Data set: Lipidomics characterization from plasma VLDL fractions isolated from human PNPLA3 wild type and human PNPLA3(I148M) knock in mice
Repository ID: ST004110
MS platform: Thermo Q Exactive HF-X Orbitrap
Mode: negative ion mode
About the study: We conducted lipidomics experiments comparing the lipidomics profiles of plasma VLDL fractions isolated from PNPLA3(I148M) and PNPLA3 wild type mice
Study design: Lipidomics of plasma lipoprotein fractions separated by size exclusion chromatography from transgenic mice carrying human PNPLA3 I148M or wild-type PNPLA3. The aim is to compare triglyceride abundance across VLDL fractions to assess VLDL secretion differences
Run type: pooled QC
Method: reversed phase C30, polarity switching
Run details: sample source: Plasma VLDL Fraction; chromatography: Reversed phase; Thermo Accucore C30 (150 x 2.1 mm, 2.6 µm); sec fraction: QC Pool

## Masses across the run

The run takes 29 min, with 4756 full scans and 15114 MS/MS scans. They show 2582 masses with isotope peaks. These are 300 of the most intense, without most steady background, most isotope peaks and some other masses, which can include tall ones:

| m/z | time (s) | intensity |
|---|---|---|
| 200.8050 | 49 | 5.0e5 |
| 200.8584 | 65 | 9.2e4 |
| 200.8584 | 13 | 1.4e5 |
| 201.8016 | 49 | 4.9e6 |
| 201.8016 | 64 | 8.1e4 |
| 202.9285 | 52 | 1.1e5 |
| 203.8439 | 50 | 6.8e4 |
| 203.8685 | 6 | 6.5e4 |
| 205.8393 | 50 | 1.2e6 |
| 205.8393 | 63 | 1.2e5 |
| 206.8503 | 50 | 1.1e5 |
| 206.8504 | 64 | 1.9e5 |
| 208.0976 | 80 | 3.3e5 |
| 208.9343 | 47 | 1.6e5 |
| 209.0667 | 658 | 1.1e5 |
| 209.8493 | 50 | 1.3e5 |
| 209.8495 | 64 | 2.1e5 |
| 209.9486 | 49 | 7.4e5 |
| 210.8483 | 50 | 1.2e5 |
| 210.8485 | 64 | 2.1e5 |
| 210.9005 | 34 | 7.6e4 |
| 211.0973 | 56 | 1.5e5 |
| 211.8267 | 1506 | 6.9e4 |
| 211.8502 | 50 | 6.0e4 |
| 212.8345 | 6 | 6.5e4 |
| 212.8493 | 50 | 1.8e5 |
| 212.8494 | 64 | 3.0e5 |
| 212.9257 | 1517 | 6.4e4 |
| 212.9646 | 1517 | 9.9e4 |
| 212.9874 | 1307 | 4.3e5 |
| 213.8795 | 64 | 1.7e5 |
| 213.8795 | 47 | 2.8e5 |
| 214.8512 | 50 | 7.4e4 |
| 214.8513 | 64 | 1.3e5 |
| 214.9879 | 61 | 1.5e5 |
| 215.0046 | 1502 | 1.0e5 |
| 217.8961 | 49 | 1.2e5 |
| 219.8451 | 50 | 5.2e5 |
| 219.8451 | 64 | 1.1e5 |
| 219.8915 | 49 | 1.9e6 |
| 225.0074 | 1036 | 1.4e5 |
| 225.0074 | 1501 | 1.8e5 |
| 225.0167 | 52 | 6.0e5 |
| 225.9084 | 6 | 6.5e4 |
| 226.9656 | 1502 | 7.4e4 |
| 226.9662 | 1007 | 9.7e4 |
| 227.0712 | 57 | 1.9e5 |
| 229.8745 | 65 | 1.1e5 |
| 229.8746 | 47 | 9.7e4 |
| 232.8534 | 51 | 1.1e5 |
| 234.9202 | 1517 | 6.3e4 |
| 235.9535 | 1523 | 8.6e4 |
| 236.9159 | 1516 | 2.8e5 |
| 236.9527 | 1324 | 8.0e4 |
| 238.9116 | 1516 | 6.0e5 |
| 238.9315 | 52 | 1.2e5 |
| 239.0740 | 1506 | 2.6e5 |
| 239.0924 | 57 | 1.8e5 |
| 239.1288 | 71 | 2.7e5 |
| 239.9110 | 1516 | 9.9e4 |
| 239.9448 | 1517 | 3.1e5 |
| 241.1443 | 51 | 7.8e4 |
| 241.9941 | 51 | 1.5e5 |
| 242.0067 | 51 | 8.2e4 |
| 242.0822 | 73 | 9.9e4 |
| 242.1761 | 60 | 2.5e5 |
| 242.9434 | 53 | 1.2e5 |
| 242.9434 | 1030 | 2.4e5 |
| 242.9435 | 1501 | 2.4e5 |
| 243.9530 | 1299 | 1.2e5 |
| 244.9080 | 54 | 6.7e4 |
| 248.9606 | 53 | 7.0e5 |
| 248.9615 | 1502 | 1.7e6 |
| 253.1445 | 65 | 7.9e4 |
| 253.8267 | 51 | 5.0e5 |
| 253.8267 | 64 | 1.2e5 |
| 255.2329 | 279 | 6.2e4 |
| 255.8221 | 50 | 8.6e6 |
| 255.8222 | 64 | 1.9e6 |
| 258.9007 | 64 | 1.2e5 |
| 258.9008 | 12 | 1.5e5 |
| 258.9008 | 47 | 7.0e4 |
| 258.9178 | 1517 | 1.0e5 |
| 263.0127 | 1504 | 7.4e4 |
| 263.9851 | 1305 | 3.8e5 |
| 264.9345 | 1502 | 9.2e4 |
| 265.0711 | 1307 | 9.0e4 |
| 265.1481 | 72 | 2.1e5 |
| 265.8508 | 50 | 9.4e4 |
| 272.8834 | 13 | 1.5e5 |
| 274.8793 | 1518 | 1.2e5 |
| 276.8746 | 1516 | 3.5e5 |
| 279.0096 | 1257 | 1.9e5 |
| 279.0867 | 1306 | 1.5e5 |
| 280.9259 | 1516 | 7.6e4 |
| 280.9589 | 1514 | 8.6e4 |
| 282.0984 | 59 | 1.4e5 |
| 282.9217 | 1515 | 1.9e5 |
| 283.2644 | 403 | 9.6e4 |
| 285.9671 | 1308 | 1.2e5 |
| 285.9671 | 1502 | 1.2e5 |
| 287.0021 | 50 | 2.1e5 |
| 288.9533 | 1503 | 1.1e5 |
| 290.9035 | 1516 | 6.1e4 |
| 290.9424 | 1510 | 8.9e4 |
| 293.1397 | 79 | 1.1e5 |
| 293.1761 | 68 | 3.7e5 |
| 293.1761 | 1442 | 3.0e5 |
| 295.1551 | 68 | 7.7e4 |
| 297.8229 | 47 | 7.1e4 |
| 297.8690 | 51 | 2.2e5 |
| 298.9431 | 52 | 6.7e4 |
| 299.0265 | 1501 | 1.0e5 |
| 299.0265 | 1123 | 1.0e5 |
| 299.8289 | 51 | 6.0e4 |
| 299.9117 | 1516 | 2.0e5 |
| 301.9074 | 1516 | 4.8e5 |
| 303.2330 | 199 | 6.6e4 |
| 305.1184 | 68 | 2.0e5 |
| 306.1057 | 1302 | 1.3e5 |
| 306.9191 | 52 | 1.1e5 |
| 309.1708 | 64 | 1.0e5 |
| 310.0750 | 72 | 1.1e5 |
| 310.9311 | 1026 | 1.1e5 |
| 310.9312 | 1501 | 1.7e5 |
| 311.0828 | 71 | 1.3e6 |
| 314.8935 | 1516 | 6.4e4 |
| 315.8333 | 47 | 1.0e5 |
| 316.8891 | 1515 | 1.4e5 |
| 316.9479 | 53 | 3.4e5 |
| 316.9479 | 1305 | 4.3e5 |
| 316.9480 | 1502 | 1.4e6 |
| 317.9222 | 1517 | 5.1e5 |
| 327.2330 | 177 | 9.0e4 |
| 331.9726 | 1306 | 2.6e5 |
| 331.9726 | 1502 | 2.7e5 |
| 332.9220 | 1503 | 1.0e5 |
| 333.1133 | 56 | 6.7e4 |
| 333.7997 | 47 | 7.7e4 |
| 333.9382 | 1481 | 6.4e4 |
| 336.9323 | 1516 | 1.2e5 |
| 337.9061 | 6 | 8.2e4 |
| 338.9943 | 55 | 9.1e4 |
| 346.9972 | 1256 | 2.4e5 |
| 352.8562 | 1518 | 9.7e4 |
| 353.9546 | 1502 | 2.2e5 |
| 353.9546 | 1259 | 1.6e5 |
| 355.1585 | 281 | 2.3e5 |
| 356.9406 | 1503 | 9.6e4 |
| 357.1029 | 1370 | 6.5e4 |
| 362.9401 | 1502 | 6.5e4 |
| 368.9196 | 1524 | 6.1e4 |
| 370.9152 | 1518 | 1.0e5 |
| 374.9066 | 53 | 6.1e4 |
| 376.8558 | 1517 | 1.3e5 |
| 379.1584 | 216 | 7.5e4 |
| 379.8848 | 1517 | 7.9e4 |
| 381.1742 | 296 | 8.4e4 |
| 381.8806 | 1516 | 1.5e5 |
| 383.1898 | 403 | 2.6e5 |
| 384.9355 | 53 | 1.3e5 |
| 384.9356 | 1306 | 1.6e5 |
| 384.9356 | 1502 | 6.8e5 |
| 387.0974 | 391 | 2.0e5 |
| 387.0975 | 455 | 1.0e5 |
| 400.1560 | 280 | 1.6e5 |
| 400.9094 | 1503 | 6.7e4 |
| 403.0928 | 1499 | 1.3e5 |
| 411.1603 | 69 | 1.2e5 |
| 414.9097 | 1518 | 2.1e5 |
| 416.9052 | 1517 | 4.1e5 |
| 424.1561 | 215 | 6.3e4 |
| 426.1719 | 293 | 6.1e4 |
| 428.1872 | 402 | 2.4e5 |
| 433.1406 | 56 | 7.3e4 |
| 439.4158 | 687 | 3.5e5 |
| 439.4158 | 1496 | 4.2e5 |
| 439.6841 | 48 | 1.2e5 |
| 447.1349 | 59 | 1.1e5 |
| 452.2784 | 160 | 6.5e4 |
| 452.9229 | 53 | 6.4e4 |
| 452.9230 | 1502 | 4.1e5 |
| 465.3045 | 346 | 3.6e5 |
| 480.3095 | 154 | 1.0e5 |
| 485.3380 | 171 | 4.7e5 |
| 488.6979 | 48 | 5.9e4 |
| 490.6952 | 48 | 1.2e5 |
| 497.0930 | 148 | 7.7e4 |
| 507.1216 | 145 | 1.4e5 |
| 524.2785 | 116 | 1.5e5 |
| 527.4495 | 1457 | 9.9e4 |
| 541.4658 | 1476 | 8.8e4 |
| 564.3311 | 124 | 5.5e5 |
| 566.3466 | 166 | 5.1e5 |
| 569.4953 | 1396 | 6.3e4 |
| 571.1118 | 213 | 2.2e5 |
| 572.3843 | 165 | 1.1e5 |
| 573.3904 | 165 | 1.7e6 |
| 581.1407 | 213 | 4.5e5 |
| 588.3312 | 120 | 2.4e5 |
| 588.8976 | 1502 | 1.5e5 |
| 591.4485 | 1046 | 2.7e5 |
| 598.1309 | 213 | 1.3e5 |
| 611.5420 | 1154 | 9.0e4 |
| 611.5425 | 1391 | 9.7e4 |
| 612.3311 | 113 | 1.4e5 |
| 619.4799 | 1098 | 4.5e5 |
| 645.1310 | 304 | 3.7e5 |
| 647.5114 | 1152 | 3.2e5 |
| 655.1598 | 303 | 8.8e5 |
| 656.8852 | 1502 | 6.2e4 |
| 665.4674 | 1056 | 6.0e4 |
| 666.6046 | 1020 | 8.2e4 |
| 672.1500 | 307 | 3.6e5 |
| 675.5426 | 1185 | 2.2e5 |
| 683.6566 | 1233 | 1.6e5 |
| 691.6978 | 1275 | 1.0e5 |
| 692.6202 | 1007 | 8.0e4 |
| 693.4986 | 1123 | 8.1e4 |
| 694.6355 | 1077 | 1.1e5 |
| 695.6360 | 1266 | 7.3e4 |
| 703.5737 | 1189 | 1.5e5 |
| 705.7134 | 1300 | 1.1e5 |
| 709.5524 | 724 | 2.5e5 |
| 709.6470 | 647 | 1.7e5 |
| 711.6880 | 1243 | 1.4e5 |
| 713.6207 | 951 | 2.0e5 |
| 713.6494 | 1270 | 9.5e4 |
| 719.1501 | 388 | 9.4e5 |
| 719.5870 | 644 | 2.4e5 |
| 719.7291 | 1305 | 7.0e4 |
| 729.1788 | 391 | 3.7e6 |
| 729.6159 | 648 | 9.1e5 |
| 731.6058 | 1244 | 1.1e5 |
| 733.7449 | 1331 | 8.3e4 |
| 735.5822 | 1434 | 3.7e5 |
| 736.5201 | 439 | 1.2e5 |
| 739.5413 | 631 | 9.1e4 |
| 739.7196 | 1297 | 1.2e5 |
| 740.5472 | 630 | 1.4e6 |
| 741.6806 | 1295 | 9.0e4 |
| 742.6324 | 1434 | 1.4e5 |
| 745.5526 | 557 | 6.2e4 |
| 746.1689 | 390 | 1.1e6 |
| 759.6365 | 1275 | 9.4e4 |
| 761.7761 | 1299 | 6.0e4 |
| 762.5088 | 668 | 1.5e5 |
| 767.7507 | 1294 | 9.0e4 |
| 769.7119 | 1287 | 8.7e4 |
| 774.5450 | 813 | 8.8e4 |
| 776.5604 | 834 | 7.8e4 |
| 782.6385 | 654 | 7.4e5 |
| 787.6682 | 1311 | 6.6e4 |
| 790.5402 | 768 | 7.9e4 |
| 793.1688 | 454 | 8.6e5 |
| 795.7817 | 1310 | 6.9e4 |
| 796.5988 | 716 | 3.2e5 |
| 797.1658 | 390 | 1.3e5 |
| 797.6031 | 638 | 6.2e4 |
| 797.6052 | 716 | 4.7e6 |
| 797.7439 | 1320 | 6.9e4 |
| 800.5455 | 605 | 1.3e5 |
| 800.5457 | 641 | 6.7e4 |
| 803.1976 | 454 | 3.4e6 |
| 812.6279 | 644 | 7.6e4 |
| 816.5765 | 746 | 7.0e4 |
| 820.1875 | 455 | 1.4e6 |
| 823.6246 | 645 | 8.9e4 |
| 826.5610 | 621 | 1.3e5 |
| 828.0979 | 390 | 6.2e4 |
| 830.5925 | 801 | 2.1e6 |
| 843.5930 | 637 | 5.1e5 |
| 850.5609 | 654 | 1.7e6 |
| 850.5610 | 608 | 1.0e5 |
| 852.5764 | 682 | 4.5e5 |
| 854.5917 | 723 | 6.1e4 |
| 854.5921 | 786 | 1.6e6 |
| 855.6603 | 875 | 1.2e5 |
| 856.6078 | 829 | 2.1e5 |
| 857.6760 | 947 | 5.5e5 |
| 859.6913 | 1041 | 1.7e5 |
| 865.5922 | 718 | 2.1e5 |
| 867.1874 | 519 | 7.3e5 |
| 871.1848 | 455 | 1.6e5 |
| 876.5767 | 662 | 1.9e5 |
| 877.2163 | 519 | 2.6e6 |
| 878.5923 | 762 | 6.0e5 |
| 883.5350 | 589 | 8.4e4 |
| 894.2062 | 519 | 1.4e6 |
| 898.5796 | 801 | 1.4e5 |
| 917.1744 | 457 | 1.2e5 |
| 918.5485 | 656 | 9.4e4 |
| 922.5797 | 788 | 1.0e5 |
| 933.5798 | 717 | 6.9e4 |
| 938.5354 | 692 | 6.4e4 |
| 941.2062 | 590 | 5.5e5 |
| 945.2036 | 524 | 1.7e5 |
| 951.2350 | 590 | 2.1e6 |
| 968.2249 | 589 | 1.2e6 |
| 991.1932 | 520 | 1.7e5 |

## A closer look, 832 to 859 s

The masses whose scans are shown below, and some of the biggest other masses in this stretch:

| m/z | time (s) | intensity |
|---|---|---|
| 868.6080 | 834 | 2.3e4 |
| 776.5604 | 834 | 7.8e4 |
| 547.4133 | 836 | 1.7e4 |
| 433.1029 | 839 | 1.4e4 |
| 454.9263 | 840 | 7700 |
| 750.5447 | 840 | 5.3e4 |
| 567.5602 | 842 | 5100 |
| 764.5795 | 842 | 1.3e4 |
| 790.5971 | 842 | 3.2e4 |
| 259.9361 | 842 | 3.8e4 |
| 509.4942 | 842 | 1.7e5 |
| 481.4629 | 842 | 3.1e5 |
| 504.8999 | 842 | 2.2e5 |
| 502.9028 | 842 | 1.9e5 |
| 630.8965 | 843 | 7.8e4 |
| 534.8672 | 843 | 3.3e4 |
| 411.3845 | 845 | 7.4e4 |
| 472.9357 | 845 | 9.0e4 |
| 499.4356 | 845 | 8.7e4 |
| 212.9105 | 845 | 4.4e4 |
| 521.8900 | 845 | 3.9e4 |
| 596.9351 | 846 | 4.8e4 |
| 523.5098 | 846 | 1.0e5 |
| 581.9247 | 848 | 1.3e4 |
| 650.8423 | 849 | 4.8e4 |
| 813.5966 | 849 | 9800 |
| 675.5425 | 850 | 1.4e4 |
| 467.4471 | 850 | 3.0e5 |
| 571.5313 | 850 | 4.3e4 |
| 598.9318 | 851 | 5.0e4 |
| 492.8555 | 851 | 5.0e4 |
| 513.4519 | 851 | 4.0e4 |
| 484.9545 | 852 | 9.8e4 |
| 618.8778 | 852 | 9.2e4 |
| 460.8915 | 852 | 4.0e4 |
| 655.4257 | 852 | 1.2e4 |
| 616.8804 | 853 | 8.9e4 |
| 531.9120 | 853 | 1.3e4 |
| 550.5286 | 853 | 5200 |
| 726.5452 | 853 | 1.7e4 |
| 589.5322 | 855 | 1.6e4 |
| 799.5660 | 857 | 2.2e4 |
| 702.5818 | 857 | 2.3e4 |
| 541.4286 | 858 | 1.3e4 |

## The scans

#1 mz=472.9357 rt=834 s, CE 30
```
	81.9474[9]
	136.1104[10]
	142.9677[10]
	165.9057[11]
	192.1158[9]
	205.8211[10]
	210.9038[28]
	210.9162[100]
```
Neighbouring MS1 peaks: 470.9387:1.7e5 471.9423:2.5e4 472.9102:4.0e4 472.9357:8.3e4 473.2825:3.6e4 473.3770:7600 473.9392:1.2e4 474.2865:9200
Likely inorganic or metal-containing ion. Estimated probability 0.65. The spectrum may be mixed.

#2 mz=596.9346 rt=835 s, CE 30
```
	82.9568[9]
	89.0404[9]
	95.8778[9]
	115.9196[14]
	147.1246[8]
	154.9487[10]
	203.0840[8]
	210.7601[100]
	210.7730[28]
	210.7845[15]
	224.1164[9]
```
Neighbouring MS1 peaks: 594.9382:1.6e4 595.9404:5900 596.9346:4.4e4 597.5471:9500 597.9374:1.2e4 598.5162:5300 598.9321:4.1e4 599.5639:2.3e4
Likely inorganic or metal-containing ion. Estimated probability 0.65.

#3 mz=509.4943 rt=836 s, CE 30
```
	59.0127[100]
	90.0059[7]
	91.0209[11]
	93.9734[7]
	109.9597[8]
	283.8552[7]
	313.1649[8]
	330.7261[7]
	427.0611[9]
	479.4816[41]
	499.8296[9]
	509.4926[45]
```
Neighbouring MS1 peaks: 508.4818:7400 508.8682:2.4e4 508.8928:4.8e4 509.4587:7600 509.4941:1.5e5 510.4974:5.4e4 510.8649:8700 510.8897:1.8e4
Ion formula probably C33H65O3-.

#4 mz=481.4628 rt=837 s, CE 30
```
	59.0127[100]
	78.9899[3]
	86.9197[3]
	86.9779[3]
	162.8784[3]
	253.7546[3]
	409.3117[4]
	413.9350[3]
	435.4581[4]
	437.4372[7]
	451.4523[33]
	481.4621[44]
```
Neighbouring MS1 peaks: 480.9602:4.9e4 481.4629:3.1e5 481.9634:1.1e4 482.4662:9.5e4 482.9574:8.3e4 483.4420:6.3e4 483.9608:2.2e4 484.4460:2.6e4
The ion is C31H61O3-.

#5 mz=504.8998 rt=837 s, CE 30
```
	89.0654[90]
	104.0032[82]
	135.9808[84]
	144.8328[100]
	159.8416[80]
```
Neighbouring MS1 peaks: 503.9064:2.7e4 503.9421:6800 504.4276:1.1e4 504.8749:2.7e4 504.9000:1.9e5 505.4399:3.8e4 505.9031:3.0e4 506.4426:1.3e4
Likely inorganic or metal-containing ion. Estimated probability 0.65.

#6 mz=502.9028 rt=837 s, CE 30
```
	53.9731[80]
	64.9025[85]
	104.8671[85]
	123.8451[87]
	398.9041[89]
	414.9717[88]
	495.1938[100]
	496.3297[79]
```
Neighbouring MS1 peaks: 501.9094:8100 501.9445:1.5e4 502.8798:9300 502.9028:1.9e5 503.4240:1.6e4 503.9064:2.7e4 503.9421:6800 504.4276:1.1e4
Likely inorganic or metal-containing ion. Estimated probability 0.65.

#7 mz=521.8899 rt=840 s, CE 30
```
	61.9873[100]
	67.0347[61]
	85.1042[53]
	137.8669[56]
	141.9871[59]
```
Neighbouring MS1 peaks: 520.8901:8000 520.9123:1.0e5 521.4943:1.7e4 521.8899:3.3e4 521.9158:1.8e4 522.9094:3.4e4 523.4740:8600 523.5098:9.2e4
Likely inorganic or metal-containing ion. Estimated probability 0.65. The spectrum may be mixed.

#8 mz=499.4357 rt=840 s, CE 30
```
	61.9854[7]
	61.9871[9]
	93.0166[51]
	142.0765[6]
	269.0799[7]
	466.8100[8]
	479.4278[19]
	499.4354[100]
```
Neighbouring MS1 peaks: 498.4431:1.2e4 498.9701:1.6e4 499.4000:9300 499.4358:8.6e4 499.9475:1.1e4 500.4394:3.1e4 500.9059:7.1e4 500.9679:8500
Ion formula probably C30H59O5-. Another ion of the same compound would help confirm this.

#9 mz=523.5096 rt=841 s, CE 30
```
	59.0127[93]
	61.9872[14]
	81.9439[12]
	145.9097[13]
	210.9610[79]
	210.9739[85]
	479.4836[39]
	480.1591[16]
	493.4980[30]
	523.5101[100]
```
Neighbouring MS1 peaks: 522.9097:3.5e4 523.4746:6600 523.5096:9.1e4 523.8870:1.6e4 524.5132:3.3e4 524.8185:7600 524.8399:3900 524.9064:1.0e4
The ion is C34H67O3-. A better scan would help confirm this.

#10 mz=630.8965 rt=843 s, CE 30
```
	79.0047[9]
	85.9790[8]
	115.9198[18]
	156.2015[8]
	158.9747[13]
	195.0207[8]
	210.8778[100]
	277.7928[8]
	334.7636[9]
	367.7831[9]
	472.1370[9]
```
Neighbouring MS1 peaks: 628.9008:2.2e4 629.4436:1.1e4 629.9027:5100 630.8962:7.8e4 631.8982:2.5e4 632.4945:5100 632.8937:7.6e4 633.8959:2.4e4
Likely inorganic or metal-containing ion. Estimated probability 0.65.

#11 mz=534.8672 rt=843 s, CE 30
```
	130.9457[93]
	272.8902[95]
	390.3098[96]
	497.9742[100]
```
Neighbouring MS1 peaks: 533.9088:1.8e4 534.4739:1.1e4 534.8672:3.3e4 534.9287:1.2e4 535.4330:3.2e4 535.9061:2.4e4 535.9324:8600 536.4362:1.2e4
Likely inorganic or metal-containing ion. Estimated probability 0.65.

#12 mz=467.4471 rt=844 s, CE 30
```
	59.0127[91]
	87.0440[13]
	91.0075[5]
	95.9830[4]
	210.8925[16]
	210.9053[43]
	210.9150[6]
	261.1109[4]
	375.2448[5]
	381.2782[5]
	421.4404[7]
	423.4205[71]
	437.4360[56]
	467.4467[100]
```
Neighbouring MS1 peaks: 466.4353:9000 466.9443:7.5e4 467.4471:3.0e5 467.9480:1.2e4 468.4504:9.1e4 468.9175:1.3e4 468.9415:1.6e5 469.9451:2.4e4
The ion is C30H59O3-.

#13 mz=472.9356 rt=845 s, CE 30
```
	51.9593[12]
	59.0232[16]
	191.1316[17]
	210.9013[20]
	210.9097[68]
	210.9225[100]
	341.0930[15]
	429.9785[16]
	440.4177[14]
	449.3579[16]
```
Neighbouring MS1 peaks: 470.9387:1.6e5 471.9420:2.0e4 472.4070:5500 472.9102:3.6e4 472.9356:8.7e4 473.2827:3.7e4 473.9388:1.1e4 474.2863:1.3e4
Likely inorganic or metal-containing ion. Estimated probability 0.65.

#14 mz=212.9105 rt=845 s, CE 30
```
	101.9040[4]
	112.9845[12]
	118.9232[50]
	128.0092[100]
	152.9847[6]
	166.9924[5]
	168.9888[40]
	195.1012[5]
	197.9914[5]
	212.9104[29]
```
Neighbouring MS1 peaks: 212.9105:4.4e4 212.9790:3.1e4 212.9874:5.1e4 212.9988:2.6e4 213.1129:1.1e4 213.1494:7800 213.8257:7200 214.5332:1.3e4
Likely inorganic or metal-containing ion. Estimated probability 0.80. The spectrum may be mixed.

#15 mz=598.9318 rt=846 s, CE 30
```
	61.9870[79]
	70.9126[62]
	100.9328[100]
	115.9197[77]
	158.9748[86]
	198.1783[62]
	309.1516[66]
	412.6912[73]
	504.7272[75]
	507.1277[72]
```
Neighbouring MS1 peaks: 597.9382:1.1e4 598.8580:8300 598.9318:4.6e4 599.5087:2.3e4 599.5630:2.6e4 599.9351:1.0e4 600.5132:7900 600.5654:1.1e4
Likely inorganic or metal-containing ion. Estimated probability 0.65.

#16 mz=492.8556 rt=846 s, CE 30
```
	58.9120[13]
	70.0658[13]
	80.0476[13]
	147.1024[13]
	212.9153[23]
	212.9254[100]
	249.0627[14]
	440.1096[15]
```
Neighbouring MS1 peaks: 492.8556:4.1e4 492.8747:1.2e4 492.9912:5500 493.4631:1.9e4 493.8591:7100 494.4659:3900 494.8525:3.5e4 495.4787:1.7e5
No formula scored well. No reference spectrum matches.

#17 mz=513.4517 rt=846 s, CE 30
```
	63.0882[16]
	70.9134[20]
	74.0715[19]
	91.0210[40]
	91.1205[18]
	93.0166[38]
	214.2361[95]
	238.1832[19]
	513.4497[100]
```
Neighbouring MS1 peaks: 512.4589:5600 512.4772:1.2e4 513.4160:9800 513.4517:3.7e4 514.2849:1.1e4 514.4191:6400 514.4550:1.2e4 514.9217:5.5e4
Ion formula probably C31H61O5-. Another ion of the same compound would help confirm this. Much of the strong signal is not assigned to this ion.

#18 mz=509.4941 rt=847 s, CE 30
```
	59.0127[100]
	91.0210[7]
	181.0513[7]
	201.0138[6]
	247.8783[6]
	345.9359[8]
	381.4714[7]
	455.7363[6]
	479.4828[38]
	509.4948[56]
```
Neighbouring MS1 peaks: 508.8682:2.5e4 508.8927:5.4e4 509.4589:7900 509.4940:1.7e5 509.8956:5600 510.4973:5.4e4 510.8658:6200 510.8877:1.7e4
Ion formula probably C33H65O3-.

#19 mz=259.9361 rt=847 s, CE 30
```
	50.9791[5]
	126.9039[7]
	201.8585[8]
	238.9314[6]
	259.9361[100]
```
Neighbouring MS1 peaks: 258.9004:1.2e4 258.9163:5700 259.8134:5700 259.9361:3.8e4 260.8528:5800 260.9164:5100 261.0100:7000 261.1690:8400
Likely inorganic or metal-containing ion. Estimated probability 0.65.

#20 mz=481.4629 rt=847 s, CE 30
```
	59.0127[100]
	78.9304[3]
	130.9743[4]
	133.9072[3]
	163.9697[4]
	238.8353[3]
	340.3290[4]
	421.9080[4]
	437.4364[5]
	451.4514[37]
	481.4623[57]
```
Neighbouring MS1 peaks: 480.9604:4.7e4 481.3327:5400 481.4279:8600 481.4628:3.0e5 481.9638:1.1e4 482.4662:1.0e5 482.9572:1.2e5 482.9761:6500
The ion is C31H61O3-.

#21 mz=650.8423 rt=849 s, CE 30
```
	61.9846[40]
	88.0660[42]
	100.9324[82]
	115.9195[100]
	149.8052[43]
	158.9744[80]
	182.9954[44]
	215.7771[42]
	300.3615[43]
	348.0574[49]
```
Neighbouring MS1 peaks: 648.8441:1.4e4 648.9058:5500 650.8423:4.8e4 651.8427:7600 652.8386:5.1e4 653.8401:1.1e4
Likely inorganic or metal-containing ion. Estimated probability 0.65.

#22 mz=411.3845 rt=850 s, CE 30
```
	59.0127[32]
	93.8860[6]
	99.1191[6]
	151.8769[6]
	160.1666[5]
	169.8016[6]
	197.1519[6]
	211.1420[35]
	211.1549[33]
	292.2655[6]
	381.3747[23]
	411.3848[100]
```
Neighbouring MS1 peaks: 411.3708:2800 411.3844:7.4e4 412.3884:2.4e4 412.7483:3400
Ion formula probably C26H51O3-. A better scan would help confirm this.

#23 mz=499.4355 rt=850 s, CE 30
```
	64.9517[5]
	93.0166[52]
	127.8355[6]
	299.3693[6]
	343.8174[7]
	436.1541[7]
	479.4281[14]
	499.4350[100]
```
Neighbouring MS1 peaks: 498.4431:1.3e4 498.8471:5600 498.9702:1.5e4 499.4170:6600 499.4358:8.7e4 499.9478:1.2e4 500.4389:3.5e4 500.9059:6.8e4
Ion formula probably C30H59O5-. Another ion of the same compound would help confirm this.

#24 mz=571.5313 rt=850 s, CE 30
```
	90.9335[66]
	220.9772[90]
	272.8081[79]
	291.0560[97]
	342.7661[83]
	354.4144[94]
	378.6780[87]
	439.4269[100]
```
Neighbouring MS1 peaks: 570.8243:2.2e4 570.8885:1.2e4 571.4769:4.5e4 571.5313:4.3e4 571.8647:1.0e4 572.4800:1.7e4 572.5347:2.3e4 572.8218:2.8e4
Likely inorganic or metal-containing ion. Estimated probability 0.65. The spectrum may be mixed.

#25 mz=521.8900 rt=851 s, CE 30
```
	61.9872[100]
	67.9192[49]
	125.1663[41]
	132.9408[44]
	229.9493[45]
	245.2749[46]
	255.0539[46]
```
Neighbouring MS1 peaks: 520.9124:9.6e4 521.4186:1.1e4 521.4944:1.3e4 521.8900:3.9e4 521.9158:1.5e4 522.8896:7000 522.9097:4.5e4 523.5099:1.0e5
Likely inorganic or metal-containing ion. Estimated probability 0.65. The spectrum may be mixed.

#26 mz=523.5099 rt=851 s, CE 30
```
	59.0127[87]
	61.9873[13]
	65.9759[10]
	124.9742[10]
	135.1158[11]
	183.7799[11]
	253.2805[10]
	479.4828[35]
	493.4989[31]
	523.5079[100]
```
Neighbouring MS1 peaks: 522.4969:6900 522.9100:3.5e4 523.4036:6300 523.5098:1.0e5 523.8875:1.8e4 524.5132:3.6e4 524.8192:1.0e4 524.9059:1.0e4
The ion is C34H67O3-.

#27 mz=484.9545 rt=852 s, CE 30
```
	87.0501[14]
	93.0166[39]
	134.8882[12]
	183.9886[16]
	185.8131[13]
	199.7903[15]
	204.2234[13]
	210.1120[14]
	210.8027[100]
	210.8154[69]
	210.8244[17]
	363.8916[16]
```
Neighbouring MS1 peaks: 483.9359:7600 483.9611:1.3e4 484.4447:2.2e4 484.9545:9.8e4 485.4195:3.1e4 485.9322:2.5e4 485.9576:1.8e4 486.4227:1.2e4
Likely inorganic or metal-containing ion. Estimated probability 0.65.

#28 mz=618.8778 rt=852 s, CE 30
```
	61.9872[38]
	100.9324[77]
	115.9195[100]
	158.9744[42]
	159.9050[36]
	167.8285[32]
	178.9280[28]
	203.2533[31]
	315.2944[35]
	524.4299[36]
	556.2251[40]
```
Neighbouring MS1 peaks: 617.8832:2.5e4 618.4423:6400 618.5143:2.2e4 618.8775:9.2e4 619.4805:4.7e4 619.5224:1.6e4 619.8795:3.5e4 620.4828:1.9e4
Likely inorganic or metal-containing ion. Estimated probability 0.65.

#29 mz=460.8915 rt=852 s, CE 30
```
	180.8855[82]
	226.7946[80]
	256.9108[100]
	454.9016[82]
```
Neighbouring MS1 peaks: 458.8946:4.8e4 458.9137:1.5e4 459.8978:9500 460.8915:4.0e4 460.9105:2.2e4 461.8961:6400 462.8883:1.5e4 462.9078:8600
Likely inorganic or metal-containing ion. Estimated probability 0.65.

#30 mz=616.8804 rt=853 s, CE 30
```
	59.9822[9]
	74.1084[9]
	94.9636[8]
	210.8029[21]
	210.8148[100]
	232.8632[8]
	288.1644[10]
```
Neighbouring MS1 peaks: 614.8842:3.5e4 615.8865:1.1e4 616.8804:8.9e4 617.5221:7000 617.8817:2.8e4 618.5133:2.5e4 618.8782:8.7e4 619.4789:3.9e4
Likely inorganic or metal-containing ion. Estimated probability 0.65.

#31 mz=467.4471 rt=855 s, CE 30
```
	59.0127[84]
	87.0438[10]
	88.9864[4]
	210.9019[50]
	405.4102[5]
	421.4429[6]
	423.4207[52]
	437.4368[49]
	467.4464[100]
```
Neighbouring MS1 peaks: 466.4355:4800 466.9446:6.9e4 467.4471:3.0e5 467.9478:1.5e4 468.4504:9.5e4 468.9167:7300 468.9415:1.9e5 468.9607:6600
The ion is C30H59O3-.

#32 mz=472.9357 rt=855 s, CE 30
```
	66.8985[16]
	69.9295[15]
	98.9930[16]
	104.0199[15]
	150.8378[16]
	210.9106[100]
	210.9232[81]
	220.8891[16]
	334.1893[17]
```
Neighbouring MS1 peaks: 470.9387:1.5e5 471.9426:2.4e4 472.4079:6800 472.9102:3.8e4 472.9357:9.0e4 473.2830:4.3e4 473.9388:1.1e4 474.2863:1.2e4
Likely inorganic or metal-containing ion. Estimated probability 0.65.

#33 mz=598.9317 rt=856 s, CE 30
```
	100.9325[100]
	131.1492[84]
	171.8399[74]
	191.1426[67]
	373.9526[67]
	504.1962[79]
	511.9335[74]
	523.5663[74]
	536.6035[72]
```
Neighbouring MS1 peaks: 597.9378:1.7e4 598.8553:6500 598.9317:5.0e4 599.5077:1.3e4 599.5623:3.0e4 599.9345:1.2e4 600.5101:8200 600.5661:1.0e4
Likely inorganic or metal-containing ion. Estimated probability 0.65.

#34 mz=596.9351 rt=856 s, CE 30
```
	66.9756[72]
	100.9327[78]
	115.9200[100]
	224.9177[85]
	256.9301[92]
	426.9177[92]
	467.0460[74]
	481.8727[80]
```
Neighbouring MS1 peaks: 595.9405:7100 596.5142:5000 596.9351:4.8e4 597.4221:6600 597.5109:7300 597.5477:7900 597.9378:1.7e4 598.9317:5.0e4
Likely inorganic or metal-containing ion. Estimated probability 0.65.

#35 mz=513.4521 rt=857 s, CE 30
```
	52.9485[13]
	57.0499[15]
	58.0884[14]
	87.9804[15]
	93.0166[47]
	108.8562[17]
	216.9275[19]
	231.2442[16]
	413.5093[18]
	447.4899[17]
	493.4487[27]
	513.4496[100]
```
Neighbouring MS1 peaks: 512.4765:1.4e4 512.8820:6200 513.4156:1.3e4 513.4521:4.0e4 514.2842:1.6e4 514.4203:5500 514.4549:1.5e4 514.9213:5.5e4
Ion formula probably C31H61O5-. Another ion of the same compound would help confirm this. Much of the strong signal is not assigned to this ion.

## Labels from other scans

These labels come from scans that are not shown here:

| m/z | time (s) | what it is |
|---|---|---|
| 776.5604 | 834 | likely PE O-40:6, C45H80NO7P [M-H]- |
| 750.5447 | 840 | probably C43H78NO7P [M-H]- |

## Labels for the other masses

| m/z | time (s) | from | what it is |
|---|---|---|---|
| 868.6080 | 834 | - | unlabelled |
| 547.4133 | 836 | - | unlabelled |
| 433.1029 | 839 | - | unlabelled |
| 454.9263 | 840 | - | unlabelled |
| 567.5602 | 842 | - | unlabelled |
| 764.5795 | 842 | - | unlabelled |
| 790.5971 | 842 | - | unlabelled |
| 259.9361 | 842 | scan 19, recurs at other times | probably an inorganic or metal-containing ion (perhaps background, or a peak's tail) |
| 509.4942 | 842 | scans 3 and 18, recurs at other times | tentatively C33H65O3- (perhaps background, or a peak's tail) |
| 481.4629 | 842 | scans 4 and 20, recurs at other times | probably C31H61O3- (perhaps background, or a peak's tail) |
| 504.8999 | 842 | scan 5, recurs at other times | probably an inorganic or metal-containing ion (perhaps background, or a peak's tail) |
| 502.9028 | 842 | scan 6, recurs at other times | probably an inorganic or metal-containing ion (perhaps background, or a peak's tail) |
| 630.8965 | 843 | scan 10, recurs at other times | probably an inorganic or metal-containing ion (perhaps background, or a peak's tail) |
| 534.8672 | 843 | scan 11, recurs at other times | probably an inorganic or metal-containing ion (perhaps background, or a peak's tail) |
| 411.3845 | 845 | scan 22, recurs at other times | tentatively C26H51O3- (perhaps background, or a peak's tail) |
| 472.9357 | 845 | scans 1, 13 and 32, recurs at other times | probably an inorganic or metal-containing ion (perhaps background, or a peak's tail) |
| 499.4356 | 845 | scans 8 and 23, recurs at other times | tentatively C30H59O5- (perhaps background, or a peak's tail) |
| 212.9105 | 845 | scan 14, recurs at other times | probably an inorganic or metal-containing ion (perhaps background, or a peak's tail) |
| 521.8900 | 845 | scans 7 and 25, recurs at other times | probably an inorganic or metal-containing ion (perhaps background, or a peak's tail) |
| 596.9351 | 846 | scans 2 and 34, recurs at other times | probably an inorganic or metal-containing ion (perhaps background, or a peak's tail) |
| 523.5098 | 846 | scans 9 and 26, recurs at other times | probably C34H67O3- (perhaps background, or a peak's tail) |
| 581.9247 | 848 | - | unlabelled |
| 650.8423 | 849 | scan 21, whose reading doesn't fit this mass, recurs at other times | unlabelled (perhaps background, or a peak's tail) |
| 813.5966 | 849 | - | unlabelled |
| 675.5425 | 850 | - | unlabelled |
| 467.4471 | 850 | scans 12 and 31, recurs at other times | probably C30H59O3- (perhaps background, or a peak's tail) |
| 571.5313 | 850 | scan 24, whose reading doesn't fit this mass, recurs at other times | unlabelled (perhaps background, or a peak's tail) |
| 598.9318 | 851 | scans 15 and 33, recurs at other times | probably an inorganic or metal-containing ion (perhaps background, or a peak's tail) |
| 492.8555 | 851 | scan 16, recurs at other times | unlabelled (perhaps background, or a peak's tail) |
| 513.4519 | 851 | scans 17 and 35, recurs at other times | tentatively C31H61O5- (the spectrum may be mixed) (perhaps background, or a peak's tail) |
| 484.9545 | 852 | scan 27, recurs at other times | probably an inorganic or metal-containing ion (perhaps background, or a peak's tail) |
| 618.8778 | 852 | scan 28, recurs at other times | probably an inorganic or metal-containing ion (perhaps background, or a peak's tail) |
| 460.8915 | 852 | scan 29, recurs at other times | probably an inorganic or metal-containing ion (perhaps background, or a peak's tail) |
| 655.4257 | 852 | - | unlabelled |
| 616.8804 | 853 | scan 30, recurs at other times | probably an inorganic or metal-containing ion (perhaps background, or a peak's tail) |
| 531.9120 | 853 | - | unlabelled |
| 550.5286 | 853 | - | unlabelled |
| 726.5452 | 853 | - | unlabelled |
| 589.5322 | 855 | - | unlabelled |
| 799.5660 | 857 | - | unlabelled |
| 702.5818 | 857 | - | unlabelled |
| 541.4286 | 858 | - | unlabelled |